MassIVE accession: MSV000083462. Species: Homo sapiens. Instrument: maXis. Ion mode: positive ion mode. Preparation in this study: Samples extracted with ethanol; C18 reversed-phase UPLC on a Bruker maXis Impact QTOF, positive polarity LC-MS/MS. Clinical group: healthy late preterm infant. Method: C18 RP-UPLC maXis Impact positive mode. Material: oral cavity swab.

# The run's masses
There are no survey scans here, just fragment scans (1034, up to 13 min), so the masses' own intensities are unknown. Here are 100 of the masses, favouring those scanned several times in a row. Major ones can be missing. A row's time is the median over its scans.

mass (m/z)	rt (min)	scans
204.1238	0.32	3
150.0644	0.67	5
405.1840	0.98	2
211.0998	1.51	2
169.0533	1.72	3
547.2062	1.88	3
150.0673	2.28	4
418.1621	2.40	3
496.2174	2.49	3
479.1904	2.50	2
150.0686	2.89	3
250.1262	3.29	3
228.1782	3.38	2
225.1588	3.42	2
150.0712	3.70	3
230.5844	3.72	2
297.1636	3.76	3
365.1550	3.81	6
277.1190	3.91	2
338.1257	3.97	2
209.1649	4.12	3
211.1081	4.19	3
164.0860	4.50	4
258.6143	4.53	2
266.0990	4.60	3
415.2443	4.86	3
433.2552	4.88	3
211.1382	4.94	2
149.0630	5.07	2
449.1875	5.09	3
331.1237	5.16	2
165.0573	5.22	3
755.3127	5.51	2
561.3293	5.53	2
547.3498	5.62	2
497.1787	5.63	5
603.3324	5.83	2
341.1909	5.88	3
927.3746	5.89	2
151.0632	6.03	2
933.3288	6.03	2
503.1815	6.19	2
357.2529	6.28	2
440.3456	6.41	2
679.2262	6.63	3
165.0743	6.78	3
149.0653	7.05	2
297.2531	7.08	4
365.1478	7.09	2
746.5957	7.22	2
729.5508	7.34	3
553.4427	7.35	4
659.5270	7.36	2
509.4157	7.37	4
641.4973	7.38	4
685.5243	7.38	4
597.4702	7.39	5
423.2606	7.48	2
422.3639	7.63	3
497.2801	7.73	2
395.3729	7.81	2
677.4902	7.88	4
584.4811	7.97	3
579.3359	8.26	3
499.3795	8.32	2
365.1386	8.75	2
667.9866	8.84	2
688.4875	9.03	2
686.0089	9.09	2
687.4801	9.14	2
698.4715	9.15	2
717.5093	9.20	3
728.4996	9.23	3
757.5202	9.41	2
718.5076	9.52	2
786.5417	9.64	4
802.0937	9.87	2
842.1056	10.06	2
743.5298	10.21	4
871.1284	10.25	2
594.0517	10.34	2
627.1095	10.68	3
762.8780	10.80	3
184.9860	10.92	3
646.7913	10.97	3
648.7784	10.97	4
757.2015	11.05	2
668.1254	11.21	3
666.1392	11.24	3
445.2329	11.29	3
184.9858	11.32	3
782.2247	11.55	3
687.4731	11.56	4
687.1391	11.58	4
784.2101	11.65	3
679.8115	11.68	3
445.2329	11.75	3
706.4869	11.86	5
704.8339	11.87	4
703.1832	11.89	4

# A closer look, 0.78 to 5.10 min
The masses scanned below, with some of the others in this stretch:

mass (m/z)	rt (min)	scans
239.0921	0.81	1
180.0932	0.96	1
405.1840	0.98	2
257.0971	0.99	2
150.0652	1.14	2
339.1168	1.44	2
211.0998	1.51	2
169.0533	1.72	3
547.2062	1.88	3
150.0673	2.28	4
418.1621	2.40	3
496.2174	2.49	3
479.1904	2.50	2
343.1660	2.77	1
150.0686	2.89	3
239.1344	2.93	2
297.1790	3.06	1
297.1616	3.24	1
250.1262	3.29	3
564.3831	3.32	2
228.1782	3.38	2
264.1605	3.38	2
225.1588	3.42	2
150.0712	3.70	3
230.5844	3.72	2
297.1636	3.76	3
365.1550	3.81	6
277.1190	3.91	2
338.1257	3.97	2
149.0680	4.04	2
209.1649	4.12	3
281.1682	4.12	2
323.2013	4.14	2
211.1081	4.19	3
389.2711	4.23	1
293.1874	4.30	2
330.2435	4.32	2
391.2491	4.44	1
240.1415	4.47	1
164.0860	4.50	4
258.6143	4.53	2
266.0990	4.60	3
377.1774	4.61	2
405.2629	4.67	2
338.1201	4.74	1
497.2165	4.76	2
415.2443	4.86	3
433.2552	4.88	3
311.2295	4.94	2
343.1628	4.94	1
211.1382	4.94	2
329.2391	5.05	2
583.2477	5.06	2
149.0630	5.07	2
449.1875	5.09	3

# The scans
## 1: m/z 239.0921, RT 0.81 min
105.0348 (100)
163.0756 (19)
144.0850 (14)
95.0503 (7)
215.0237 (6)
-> Tentative formulas, best first: C12H15O5+ 0.73. Top candidate: [M+H]+ of C12H14O5. Assuming C12H15O5+: assigned ions: 163.0756 C10H11O2+, 105.0348 C7H5O+, 95.0503 C6H7O+.

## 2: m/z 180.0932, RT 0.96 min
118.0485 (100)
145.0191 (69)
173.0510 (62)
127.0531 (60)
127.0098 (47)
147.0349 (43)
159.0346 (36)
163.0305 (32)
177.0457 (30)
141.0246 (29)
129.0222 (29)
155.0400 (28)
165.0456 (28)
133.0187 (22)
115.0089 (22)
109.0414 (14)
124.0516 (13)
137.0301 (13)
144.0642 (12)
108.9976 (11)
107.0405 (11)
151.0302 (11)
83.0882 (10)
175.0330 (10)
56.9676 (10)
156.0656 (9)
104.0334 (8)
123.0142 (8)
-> Likely calcium adduct ion: CaC5H18NO3+.

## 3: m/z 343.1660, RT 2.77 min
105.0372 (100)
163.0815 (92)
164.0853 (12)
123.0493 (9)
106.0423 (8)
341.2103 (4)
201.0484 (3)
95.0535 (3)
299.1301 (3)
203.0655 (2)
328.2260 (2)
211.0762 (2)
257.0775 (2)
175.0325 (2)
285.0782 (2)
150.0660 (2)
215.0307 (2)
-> Ion formula probably C19H23N2O4+. Another ion of the same compound would help confirm this. Much of the strong signal is not assigned to this ion.

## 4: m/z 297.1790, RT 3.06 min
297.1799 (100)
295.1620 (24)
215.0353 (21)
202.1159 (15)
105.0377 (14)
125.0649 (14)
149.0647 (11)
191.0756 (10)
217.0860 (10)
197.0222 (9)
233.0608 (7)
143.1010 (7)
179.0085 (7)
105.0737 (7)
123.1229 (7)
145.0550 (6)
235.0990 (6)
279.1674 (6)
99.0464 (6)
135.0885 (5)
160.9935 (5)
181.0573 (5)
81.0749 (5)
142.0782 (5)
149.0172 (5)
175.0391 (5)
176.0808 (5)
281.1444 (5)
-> Ion formula probably C15H25N2O4+. This scan alone may not settle the call.

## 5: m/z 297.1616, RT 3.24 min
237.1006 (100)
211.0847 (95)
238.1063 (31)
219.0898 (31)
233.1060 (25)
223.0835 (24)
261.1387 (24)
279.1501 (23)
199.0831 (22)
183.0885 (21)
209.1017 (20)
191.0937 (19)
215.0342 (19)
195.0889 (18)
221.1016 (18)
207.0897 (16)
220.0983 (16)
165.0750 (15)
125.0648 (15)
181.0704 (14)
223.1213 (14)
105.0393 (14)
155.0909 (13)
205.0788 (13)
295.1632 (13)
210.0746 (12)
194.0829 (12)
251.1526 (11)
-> Likely formula C18H20N2O2 ([M+H]+, ion C18H21N2O2+).
Annotated peaks:
  m/z 279.1501 C18H19N2O+ (H2O lost)
  m/z 261.1387 C18H17N2+ (2 H2O lost)
  m/z 251.1526 C17H19N2+ (CH2O2 lost)
  m/z 237.1006 C15H13N2O+ (C3H8O lost)
  m/z 233.1060 C16H13N2+
  m/z 223.1213 C15H15N2+ (C3H6O2 lost)
  m/z 219.0898 C15H11N2+
  m/z 211.0847 C13H11N2O+ (C5H10O lost)
  m/z 207.0897 C14H11N2+ (C4H10O2 lost)

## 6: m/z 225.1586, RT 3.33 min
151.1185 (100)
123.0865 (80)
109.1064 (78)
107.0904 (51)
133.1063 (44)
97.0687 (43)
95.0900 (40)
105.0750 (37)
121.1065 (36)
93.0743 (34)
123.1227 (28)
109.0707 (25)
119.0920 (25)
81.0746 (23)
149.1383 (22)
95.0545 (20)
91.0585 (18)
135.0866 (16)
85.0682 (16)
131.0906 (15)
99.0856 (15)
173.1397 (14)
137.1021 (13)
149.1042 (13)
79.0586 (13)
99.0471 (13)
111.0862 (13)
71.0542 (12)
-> By mass alone: 149.1383 C5H17N4O+.

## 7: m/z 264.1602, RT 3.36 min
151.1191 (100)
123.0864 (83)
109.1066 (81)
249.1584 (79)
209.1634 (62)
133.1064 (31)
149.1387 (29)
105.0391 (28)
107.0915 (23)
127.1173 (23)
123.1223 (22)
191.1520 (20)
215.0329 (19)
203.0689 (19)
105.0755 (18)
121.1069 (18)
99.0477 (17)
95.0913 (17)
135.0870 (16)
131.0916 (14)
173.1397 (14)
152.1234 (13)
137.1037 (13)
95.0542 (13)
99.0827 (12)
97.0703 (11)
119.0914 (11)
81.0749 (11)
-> Ion formula probably C15H22NO3+. Another ion of the same compound would help confirm this. Much of the strong signal is not assigned to this ion.

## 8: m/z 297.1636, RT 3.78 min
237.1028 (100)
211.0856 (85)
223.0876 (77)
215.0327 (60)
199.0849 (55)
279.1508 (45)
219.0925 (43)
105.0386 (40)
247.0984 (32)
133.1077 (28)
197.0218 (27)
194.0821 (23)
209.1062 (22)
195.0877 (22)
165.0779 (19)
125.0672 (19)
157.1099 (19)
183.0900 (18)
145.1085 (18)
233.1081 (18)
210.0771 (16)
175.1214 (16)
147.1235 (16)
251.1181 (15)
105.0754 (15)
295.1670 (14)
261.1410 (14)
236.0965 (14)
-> Likely formula C18H20N2O2 ([M+H]+, ion C18H21N2O2+).
Annotated peaks:
  m/z 279.1508 C18H19N2O+ (H2O lost)
  m/z 261.1410 C18H17N2+ (2 H2O lost)
  m/z 251.1181 C16H15N2O+ (C2H6O lost)
  m/z 237.1028 C15H13N2O+ (C3H8O lost)
  m/z 233.1081 C16H13N2+
  m/z 223.0876 C14H11N2O+ (C4H10O lost)
  m/z 219.0925 C15H11N2+
  m/z 211.0856 C13H11N2O+ (C5H10O lost)
  m/z 209.1062 C14H13N2+ (C4H8O2 lost)
  m/z 199.0849 C12H11N2O+ (C6H10O lost)
  m/z 183.0900 C12H11N2+
  m/z 175.1214 C11H15N2+

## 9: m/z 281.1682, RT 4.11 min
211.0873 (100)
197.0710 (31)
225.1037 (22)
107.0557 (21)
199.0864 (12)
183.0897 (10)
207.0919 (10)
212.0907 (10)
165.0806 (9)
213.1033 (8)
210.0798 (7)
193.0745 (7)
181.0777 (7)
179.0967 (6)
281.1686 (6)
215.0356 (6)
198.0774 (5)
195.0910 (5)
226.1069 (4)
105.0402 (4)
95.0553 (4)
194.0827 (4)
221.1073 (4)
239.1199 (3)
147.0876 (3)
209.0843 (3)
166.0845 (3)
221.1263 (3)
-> Likely formula C18H20N2O ([M+H]+, ion C18H21N2O+).
Annotated peaks:
  m/z 281.1686 C18H21N2O+ precursor
  m/z 225.1037 C14H13N2O+ (C4H8 lost)
  m/z 213.1033 C13H13N2O+ (C5H8 lost)
  m/z 211.0873 C13H11N2O+ (C5H10 lost)
  m/z 207.0919 C14H11N2+ (C4H10O lost)
  m/z 199.0864 C12H11N2O+ (C6H10 lost)
  m/z 197.0710 C12H9N2O+ (C6H12 lost)
  m/z 195.0910 C13H11N2+ (C5H10O lost)
  m/z 193.0745 C13H9N2+ (C5H12O lost)
  m/z 181.0777 C12H9N2+

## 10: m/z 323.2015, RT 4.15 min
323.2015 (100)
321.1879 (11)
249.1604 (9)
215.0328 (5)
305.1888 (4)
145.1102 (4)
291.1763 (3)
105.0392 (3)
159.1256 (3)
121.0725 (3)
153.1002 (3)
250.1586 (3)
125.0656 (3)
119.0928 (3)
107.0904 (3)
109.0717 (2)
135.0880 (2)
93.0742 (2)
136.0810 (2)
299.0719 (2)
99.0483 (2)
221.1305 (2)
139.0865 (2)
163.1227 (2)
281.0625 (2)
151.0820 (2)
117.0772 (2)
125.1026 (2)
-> Mass differences fit H2O to 305.1888, CH4O to 291.1763.

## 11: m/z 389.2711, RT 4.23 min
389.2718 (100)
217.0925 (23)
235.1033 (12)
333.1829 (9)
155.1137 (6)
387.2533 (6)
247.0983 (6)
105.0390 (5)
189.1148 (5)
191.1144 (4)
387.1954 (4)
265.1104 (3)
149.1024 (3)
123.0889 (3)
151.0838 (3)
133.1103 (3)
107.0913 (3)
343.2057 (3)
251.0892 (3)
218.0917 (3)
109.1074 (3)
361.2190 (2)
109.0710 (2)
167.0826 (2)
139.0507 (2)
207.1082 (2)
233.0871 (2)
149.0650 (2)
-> Ion formula probably C24H37O4+. This scan alone may not settle the call.

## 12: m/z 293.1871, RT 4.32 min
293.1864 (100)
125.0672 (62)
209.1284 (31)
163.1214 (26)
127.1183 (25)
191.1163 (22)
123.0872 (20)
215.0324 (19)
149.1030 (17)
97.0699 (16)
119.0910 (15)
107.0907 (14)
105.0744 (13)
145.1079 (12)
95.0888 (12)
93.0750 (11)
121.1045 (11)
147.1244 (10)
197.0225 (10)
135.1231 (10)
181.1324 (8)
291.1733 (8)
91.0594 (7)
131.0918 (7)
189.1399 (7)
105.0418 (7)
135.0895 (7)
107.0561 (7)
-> By mass alone: 147.1244 C5H15N4O+.

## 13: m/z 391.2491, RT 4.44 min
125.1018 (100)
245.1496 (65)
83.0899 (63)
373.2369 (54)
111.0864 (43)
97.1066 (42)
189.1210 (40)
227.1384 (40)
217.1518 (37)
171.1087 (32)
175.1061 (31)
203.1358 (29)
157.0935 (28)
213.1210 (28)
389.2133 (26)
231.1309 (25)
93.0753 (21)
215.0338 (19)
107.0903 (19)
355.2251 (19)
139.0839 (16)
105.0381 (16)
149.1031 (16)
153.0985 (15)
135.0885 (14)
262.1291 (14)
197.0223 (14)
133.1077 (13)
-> Ion formula probably C21H36NaO5+. Another ion of the same compound would help confirm this. Much of the strong signal is not assigned to this ion.

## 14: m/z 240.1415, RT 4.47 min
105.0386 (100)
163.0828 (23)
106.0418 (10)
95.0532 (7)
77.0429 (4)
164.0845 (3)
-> Tentative formulas, best first: C13H22NOS+ 0.27.

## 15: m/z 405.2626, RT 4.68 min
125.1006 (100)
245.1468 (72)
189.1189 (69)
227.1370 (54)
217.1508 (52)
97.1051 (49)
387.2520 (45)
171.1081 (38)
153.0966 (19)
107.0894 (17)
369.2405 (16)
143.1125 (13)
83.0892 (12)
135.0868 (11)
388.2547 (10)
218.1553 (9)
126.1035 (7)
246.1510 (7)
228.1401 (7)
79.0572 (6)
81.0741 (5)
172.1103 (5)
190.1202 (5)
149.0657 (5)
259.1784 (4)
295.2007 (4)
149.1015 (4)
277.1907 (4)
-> Ion formula probably C24H37O5+. This scan alone may not settle the call. Much of the strong signal is not assigned to this ion.

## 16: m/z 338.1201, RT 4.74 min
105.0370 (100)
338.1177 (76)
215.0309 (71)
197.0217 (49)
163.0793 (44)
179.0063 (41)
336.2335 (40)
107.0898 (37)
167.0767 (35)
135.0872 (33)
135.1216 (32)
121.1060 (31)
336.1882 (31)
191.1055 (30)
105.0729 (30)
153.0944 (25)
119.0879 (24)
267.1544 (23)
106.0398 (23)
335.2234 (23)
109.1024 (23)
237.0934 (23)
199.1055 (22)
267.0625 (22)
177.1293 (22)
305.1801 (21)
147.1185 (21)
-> Ion formula probably C16H15F2N5Na+.

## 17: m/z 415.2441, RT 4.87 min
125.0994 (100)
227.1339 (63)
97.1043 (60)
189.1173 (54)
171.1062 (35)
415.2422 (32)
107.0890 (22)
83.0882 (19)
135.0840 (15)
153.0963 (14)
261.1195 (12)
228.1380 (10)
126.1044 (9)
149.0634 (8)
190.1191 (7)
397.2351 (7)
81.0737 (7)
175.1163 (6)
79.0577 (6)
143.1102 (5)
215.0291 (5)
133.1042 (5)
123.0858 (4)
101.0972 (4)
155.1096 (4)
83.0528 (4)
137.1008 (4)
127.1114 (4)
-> Ion formula probably C23H36NaO5+. Another ion of the same compound would help confirm this. Much of the strong signal is not assigned to this ion.

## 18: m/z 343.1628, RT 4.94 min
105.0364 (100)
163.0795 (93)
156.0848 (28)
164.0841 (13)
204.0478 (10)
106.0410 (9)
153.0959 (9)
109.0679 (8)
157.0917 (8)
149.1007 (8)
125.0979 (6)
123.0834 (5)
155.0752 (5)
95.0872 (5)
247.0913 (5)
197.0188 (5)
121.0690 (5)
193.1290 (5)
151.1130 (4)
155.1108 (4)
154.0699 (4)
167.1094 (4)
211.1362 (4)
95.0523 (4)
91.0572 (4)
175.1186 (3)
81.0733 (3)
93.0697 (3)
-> By mass alone: 125.0979 C8H13O+, 95.0872 C7H11+.

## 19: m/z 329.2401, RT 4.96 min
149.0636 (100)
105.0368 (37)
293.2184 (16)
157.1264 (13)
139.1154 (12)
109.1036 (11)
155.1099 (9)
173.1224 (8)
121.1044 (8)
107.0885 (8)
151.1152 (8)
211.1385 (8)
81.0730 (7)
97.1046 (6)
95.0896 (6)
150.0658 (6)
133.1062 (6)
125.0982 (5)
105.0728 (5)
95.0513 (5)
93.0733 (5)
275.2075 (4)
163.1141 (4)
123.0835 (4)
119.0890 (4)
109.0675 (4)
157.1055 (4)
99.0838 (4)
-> Ion formula probably C17H33N2O4+. This spectrum alone may not be enough to confirm it. Much of the strong signal is not assigned to this ion.

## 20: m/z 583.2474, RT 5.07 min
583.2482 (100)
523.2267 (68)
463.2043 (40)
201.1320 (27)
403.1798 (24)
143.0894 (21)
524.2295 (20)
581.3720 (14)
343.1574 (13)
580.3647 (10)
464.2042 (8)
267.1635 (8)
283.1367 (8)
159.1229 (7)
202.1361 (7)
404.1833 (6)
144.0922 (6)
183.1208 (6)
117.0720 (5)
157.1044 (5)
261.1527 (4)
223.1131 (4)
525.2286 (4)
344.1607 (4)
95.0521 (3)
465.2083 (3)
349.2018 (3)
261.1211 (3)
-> Mass differences fit C2H4O2 to 523.2267, C6H12O6 to 403.1798.

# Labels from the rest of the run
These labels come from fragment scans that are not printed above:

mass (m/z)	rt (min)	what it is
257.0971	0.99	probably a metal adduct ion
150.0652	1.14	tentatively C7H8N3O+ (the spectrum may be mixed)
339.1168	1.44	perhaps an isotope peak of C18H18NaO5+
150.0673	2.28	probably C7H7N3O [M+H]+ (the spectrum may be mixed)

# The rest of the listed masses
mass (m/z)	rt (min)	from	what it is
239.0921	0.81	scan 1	unassigned
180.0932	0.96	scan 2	probably a calcium adduct ion
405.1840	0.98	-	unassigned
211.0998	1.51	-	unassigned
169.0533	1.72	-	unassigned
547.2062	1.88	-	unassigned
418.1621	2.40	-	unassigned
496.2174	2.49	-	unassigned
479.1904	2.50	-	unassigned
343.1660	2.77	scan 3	tentatively C19H23N2O4+ (the spectrum may be mixed)
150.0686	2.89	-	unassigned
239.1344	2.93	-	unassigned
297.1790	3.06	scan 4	tentatively C15H25N2O4+
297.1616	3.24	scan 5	probably C18H20N2O2 [M+H]+
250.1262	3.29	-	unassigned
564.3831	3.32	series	probably an ethoxylated polymer, in a series 44.026 Da apart in neutral mass
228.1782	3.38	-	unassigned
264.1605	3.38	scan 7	tentatively C15H22NO3+ (the spectrum may be mixed)
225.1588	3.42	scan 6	unassigned
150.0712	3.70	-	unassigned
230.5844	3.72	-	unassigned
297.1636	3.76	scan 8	probably C18H20N2O2 [M+H]+
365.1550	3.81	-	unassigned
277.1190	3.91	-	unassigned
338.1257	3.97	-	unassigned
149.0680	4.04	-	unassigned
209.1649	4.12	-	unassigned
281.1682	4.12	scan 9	probably C18H20N2O [M+H]+
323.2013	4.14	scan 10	unassigned
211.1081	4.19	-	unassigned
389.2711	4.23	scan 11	tentatively C24H37O4+
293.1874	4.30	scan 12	unassigned
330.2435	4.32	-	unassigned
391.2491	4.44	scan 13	tentatively C21H36NaO5+ (the spectrum may be mixed)
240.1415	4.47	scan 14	unassigned
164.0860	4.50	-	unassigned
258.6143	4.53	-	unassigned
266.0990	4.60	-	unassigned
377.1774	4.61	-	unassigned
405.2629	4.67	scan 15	tentatively C24H37O5+ (the spectrum may be mixed)
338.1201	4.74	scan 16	tentatively C16H15F2N5Na+
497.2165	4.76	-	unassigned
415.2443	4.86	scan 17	tentatively C23H36NaO5+ (the spectrum may be mixed)
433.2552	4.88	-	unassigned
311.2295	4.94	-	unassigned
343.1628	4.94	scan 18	unassigned
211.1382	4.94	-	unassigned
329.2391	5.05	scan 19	tentatively C17H33N2O4+ (the spectrum may be mixed)
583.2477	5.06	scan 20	unassigned
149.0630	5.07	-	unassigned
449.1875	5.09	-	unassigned